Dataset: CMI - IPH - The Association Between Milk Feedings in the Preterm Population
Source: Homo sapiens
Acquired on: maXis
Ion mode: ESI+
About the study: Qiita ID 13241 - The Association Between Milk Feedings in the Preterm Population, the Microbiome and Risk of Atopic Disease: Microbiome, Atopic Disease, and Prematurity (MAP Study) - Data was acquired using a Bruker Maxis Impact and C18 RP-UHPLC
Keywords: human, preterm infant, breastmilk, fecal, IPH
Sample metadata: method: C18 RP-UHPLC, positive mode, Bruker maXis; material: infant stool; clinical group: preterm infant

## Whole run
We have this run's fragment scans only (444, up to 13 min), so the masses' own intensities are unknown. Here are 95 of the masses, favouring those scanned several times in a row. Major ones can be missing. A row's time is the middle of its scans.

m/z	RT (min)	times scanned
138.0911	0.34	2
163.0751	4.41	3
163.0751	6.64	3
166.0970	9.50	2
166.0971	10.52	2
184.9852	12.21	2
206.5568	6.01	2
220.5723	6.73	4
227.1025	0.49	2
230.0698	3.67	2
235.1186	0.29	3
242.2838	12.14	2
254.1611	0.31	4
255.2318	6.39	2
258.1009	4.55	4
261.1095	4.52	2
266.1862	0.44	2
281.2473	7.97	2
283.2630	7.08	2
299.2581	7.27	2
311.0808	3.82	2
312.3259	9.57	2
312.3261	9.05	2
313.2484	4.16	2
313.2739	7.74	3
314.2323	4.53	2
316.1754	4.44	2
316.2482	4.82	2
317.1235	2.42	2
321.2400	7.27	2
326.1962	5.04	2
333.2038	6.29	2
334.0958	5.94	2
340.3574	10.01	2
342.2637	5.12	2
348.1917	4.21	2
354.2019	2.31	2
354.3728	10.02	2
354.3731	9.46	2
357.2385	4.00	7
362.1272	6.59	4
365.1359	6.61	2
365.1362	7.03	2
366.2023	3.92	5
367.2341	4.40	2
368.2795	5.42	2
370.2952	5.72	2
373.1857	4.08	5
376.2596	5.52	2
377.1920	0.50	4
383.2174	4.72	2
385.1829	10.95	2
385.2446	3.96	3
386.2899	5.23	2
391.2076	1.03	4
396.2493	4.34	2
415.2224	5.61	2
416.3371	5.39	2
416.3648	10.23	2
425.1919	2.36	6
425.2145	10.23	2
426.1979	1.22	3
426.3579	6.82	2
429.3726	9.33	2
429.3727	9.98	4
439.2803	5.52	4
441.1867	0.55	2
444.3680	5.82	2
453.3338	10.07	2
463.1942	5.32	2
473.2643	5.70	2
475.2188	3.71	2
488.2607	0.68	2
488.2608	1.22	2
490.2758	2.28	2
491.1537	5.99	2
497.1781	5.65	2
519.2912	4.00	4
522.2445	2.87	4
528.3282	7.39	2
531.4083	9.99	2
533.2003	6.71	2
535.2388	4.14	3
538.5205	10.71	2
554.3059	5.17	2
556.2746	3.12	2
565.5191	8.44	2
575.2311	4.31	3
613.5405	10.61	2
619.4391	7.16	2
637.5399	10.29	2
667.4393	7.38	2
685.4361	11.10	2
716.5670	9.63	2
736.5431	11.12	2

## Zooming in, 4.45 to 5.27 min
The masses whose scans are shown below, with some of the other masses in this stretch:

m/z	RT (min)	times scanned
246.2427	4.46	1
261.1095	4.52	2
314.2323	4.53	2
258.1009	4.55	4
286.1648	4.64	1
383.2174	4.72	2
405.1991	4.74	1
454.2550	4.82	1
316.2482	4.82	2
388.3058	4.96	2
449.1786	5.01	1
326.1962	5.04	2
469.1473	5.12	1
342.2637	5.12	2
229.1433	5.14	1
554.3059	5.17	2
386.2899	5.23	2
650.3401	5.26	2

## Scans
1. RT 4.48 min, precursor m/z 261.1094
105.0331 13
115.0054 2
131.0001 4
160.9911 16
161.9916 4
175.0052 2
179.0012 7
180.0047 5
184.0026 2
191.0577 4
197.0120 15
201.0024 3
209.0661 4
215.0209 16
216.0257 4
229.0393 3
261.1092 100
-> Composition C13H18NaO4+; not identified further. Another ion of the same compound would help confirm this.

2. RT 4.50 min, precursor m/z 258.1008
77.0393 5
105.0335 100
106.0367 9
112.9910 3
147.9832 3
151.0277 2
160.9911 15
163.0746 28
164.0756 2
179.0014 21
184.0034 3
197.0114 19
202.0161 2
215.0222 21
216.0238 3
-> Probably not a sample metabolite as such: calcium adduct ion, CaC10H20NO4+.

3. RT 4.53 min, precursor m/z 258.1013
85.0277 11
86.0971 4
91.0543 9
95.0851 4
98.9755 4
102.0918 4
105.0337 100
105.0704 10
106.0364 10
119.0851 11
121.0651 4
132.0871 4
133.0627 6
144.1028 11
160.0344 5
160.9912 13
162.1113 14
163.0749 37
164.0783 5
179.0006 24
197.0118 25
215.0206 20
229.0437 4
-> By mass alone: 119.0851 C9H11+, 91.0543 C7H7+.

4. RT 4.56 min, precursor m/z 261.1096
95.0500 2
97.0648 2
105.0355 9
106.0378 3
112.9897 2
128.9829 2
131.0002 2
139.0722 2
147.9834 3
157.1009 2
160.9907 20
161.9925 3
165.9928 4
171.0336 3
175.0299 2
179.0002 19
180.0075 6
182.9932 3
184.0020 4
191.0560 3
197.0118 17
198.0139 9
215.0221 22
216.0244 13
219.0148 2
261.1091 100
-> Composition C13H18NaO4+; not identified further. Another ion of the same compound would help confirm this.

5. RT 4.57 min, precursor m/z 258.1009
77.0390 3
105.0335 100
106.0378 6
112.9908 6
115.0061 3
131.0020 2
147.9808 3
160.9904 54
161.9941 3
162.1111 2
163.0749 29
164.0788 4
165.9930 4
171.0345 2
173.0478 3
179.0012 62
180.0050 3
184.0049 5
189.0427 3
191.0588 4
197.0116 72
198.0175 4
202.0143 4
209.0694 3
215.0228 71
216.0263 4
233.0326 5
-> Probably not a sample metabolite as such: calcium adduct ion, CaC10H20NO4+.

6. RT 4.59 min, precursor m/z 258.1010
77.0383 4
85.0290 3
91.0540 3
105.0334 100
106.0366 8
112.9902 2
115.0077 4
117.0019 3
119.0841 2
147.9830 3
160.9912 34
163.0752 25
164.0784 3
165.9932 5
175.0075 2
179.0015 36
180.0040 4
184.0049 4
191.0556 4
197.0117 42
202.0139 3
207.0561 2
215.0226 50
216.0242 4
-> Probably not a sample metabolite as such: calcium adduct ion, CaC10H20NO4+.

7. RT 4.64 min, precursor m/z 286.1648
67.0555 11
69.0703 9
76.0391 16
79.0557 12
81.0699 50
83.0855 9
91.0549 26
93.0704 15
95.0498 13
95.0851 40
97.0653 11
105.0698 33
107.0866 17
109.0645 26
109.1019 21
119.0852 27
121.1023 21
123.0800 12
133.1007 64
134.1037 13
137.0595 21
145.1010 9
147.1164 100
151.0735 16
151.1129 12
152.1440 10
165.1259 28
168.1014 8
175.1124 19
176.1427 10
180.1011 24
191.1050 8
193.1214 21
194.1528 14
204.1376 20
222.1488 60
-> Tentatively the lipid FA 12:2;O2 amide of glycine (C14H23NO5, [M+H]+).
Fragment ions:
m/z 69.0703 C5H9+
m/z 76.0391 C2H6NO2+
m/z 81.0699 C6H9+
m/z 83.0855 C6H11+
m/z 91.0549 C7H7+
m/z 93.0704 C7H9+
m/z 95.0498 C6H7O+
m/z 95.0851 C7H11+
m/z 97.0653 C6H9O+
m/z 105.0698 C8H9+
m/z 109.0645 C7H9O+
m/z 109.1019 C8H13+
m/z 119.0852 C9H11+
m/z 123.0800 C8H11O+
m/z 133.1007 C10H13+
m/z 137.0595 C8H9O2+
m/z 145.1010 C11H13+
m/z 147.1164 C11H15+
m/z 152.1440 C10H18N+
m/z 168.1014 C9H14NO2+
m/z 175.1124 C12H15O+
m/z 176.1427 C12H18N+
m/z 180.1011 C10H14NO2+
m/z 193.1214 C12H17O2+ (loss of C2H7NO3)
m/z 194.1528 C12H20NO+ (loss of C2H4O4)
m/z 204.1376 C13H18NO+
m/z 222.1488 C13H20NO2+ (loss of CH2O2 + H2O)

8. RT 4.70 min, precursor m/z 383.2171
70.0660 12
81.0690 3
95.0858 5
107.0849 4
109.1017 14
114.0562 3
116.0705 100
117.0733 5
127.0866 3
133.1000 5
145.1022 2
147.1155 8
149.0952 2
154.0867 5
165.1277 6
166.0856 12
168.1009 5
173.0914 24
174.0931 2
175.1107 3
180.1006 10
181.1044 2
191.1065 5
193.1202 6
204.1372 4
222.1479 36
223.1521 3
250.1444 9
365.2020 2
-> Ion C19H31N2O6+, likely [M+H]+ of C19H30N2O6; structure open. Class: Carboxylic acids and derivatives.
Fragment ions:
m/z 70.0660 C4H8N+
m/z 95.0858 C7H11+
m/z 107.0849 C8H11+
m/z 109.1017 C8H13+
m/z 116.0705 C5H10NO2+
m/z 154.0867 C8H12NO2+
m/z 165.1277 C11H17O+
m/z 166.0856 C9H12NO2+
m/z 168.1009 C9H14NO2+
m/z 173.0914 C7H13N2O3+
m/z 191.1065 C12H15O2+
m/z 222.1479 C13H20NO2+
m/z 250.1444 C14H20NO3+

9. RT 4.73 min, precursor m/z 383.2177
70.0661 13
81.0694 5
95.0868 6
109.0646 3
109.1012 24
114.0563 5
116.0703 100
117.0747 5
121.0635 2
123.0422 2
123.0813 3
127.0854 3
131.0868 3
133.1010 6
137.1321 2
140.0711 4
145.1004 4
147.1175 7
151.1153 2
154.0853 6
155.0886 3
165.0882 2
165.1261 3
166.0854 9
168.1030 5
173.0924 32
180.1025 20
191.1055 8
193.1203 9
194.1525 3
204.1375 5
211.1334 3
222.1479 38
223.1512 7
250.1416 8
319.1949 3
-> Ion C19H31N2O6+, likely [M+H]+ of C19H30N2O6; structure open. Class: Carboxylic acids and derivatives.
Fragment ions:
m/z 81.0694 C6H9+
m/z 109.1012 C8H13+
m/z 116.0703 C5H10NO2+
m/z 133.1010 C10H13+
m/z 140.0711 C7H10NO2+
m/z 147.1175 C11H15+
m/z 154.0853 C8H12NO2+
m/z 166.0854 C9H12NO2+
m/z 173.0924 C7H13N2O3+
m/z 180.1025 C10H14NO2+
m/z 191.1055 C12H15O2+
m/z 204.1375 C13H18NO+
m/z 222.1479 C13H20NO2+

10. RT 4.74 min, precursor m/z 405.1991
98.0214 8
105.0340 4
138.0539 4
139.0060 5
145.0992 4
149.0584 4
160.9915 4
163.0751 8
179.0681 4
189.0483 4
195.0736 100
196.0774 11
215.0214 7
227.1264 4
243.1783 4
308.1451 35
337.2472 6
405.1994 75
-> Appears at about the same time as scan 8, and together they fit one molecule, C19H30N2O6, as [M+H]+ there and [M+Na]+ here. So this ion is probably C19H30N2NaO6+.
Fragment ions:
m/z 98.0214 C2H5NNaO2+
m/z 105.0340 C7H5O+
m/z 138.0539 C7H8NO2+
m/z 163.0751 C10H11O2+
m/z 195.0736 C7H12N2NaO3+
m/z 405.1994 C19H30N2NaO6+ (precursor)

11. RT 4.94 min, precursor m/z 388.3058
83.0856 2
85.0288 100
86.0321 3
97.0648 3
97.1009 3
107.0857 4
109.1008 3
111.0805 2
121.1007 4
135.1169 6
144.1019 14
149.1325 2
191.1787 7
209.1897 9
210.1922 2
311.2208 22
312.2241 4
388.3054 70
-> Lipid: CAR 14:0;O (C21H41NO5, [M+H]+).
Fragment ions:
m/z 85.0288 C4H5O2+
m/z 107.0857 C8H11+
m/z 121.1007 C9H13+
m/z 135.1169 C10H15+
m/z 144.1019 C7H14NO2+
m/z 191.1787 C14H23+
m/z 209.1897 C14H25O+
m/z 311.2208 C18H31O4+
m/z 388.3054 C21H42NO5+ (precursor)

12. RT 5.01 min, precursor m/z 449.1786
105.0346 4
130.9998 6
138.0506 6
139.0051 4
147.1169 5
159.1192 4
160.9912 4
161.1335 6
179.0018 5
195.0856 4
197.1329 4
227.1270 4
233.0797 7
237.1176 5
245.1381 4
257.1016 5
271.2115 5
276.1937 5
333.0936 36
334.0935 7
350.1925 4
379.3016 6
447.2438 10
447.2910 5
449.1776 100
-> Tentative composition C21H30NaO9+. A better scan would help confirm this.

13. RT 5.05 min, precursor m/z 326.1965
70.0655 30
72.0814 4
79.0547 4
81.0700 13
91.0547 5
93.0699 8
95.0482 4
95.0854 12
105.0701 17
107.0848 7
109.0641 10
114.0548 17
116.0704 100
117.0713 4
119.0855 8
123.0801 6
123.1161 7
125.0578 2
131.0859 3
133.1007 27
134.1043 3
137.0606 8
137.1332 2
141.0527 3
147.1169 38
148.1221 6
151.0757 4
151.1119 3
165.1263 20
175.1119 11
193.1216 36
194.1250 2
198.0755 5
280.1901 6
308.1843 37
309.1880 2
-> Composition C17H28NO5+; not identified further. Class: Carboxylic acids and derivatives.
Fragment ions:
m/z 70.0655 C4H8N+
m/z 81.0700 C6H9+
m/z 91.0547 C7H7+
m/z 93.0699 C7H9+
m/z 95.0854 C7H11+
m/z 105.0701 C8H9+
m/z 107.0848 C8H11+
m/z 109.0641 C7H9O+
m/z 114.0548 C5H8NO2+
m/z 116.0704 C5H10NO2+
m/z 119.0855 C9H11+
m/z 123.0801 C8H11O+
m/z 123.1161 C9H15+
m/z 133.1007 C10H13+
m/z 147.1169 C11H15+
m/z 165.1263 C11H17O+
m/z 175.1119 C12H15O+
m/z 193.1216 C12H17O2+
m/z 198.0755 C9H12NO4+
m/z 280.1901 C16H26NO3+ (loss of CH2O2)
m/z 308.1843 C17H26NO4+ (loss of H2O)

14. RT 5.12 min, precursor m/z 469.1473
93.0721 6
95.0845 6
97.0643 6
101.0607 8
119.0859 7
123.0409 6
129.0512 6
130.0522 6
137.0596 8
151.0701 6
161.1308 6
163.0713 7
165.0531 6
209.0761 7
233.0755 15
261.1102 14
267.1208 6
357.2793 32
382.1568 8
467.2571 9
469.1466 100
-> Tentative composition C23H26NaO9+. Another ion of the same compound would help confirm this.

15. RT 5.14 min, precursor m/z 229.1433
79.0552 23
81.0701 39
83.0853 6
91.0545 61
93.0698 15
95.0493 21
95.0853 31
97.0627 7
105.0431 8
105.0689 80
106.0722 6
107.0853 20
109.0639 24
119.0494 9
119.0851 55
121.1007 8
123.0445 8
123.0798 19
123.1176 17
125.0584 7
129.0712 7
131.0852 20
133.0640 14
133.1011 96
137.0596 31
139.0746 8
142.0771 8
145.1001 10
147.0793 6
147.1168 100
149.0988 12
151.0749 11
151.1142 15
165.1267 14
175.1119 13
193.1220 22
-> Ion C12H21O4+, likely [M+H]+ of C12H20O4; structure open.
Fragment ions:
m/z 81.0701 C6H9+
m/z 83.0853 C6H11+
m/z 91.0545 C7H7+
m/z 93.0698 C7H9+
m/z 95.0493 C6H7O+
m/z 95.0853 C7H11+
m/z 105.0689 C8H9+
m/z 107.0853 C8H11+
m/z 109.0639 C7H9O+
m/z 119.0494 C8H7O+
m/z 119.0851 C9H11+
m/z 121.1007 C9H13+
m/z 123.0445 C7H7O2+
m/z 123.0798 C8H11O+
m/z 123.1176 C9H15+
m/z 131.0852 C10H11+
m/z 133.0640 C9H9O+
m/z 133.1011 C10H13+
m/z 139.0746 C8H11O2+ (loss of C4H10O2)
m/z 145.1001 C11H13+
m/z 147.0793 C10H11O+
m/z 147.1168 C11H15+
m/z 151.0749 C9H11O2+
m/z 165.1267 C11H17O+ (loss of CH2O2 + H2O)
m/z 175.1119 C12H15O+ (loss of 3 H2O)
m/z 193.1220 C12H17O2+ (loss of 2 H2O)

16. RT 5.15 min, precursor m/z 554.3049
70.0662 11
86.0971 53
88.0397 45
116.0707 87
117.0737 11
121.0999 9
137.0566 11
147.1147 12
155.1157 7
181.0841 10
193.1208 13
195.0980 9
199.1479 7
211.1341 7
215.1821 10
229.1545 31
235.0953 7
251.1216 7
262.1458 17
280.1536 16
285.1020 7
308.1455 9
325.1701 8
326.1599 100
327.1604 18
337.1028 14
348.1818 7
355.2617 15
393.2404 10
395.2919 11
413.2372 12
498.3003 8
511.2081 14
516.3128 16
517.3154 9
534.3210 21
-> By mass alone: 116.0707 C5H10NO2+, 88.0397 C3H6NO2+.

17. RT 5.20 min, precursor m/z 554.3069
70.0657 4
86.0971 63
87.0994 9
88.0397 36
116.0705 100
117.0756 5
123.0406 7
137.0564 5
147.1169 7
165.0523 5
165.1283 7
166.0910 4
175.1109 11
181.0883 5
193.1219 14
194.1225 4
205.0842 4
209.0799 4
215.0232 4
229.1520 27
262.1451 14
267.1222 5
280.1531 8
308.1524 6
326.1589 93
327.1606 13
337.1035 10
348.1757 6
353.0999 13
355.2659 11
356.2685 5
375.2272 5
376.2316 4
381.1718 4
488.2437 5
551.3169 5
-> By mass alone: 147.1169 C11H15+, 116.0705 C5H10NO2+, 88.0397 C3H6NO2+.

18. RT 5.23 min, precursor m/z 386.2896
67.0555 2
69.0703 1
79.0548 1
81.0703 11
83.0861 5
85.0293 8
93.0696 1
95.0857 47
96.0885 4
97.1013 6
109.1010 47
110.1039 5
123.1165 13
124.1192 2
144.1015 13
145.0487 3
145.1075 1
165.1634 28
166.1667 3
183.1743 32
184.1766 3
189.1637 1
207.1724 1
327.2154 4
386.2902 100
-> Ion C21H40NO5+, likely [M+H]+ of C21H39NO5; structure open.
Fragment ions:
m/z 81.0703 C6H9+
m/z 83.0861 C6H11+
m/z 95.0857 C7H11+
m/z 97.1013 C7H13+
m/z 109.1010 C8H13+
m/z 123.1165 C9H15+
m/z 144.1015 C7H14NO2+
m/z 145.0487 C6H9O4+
m/z 165.1634 C12H21+
m/z 183.1743 C12H23O+
m/z 327.2154 C18H31O5+ (loss of C3H9N)
m/z 386.2902 C21H40NO5+ (precursor)

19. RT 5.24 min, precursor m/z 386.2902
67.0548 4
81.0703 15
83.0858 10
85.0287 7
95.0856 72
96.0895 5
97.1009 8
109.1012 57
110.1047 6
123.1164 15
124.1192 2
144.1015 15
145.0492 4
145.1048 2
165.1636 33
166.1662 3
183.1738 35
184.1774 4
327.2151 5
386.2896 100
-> Ion C21H40NO5+, likely [M+H]+ of C21H39NO5; structure open.
Fragment ions:
m/z 67.0548 C5H7+
m/z 81.0703 C6H9+
m/z 83.0858 C6H11+
m/z 85.0287 C4H5O2+
m/z 95.0856 C7H11+
m/z 97.1009 C7H13+
m/z 109.1012 C8H13+
m/z 123.1164 C9H15+
m/z 144.1015 C7H14NO2+
m/z 145.0492 C6H9O4+
m/z 165.1636 C12H21+
m/z 183.1738 C12H23O+
m/z 386.2896 C21H40NO5+ (precursor)

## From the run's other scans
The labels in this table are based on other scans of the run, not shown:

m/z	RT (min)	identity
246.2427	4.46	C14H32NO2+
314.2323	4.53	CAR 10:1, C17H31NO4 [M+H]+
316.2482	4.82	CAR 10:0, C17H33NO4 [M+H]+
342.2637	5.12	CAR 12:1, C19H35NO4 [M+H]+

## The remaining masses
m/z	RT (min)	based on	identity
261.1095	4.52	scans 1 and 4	probably C13H18NaO4+
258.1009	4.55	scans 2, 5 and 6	probably a calcium adduct ion
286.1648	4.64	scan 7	tentatively FA 12:2;O2 amide of glycine, C14H23NO5 [M+H]+
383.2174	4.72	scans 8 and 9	probably C19H30N2O6 [M+H]+
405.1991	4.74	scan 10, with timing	probably [M+Na]+ of the molecule that gives 383.2174 (C19H30N2O6)
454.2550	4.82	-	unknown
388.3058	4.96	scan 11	CAR 14:0;O, C21H41NO5 [M+H]+
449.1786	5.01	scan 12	tentatively C21H30NaO9+
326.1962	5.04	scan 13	C17H28NO5+
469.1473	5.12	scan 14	tentatively C23H26NaO9+
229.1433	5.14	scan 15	probably C12H20O4 [M+H]+
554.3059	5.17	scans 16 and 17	unknown
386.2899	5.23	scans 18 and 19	probably C21H39NO5 [M+H]+
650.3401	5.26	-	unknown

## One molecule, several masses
- At 4.72 min, 2 masses probably come from one molecule, C19H30N2O6: 383.2174 [M+H]+ and 405.1991 [M+Na]+.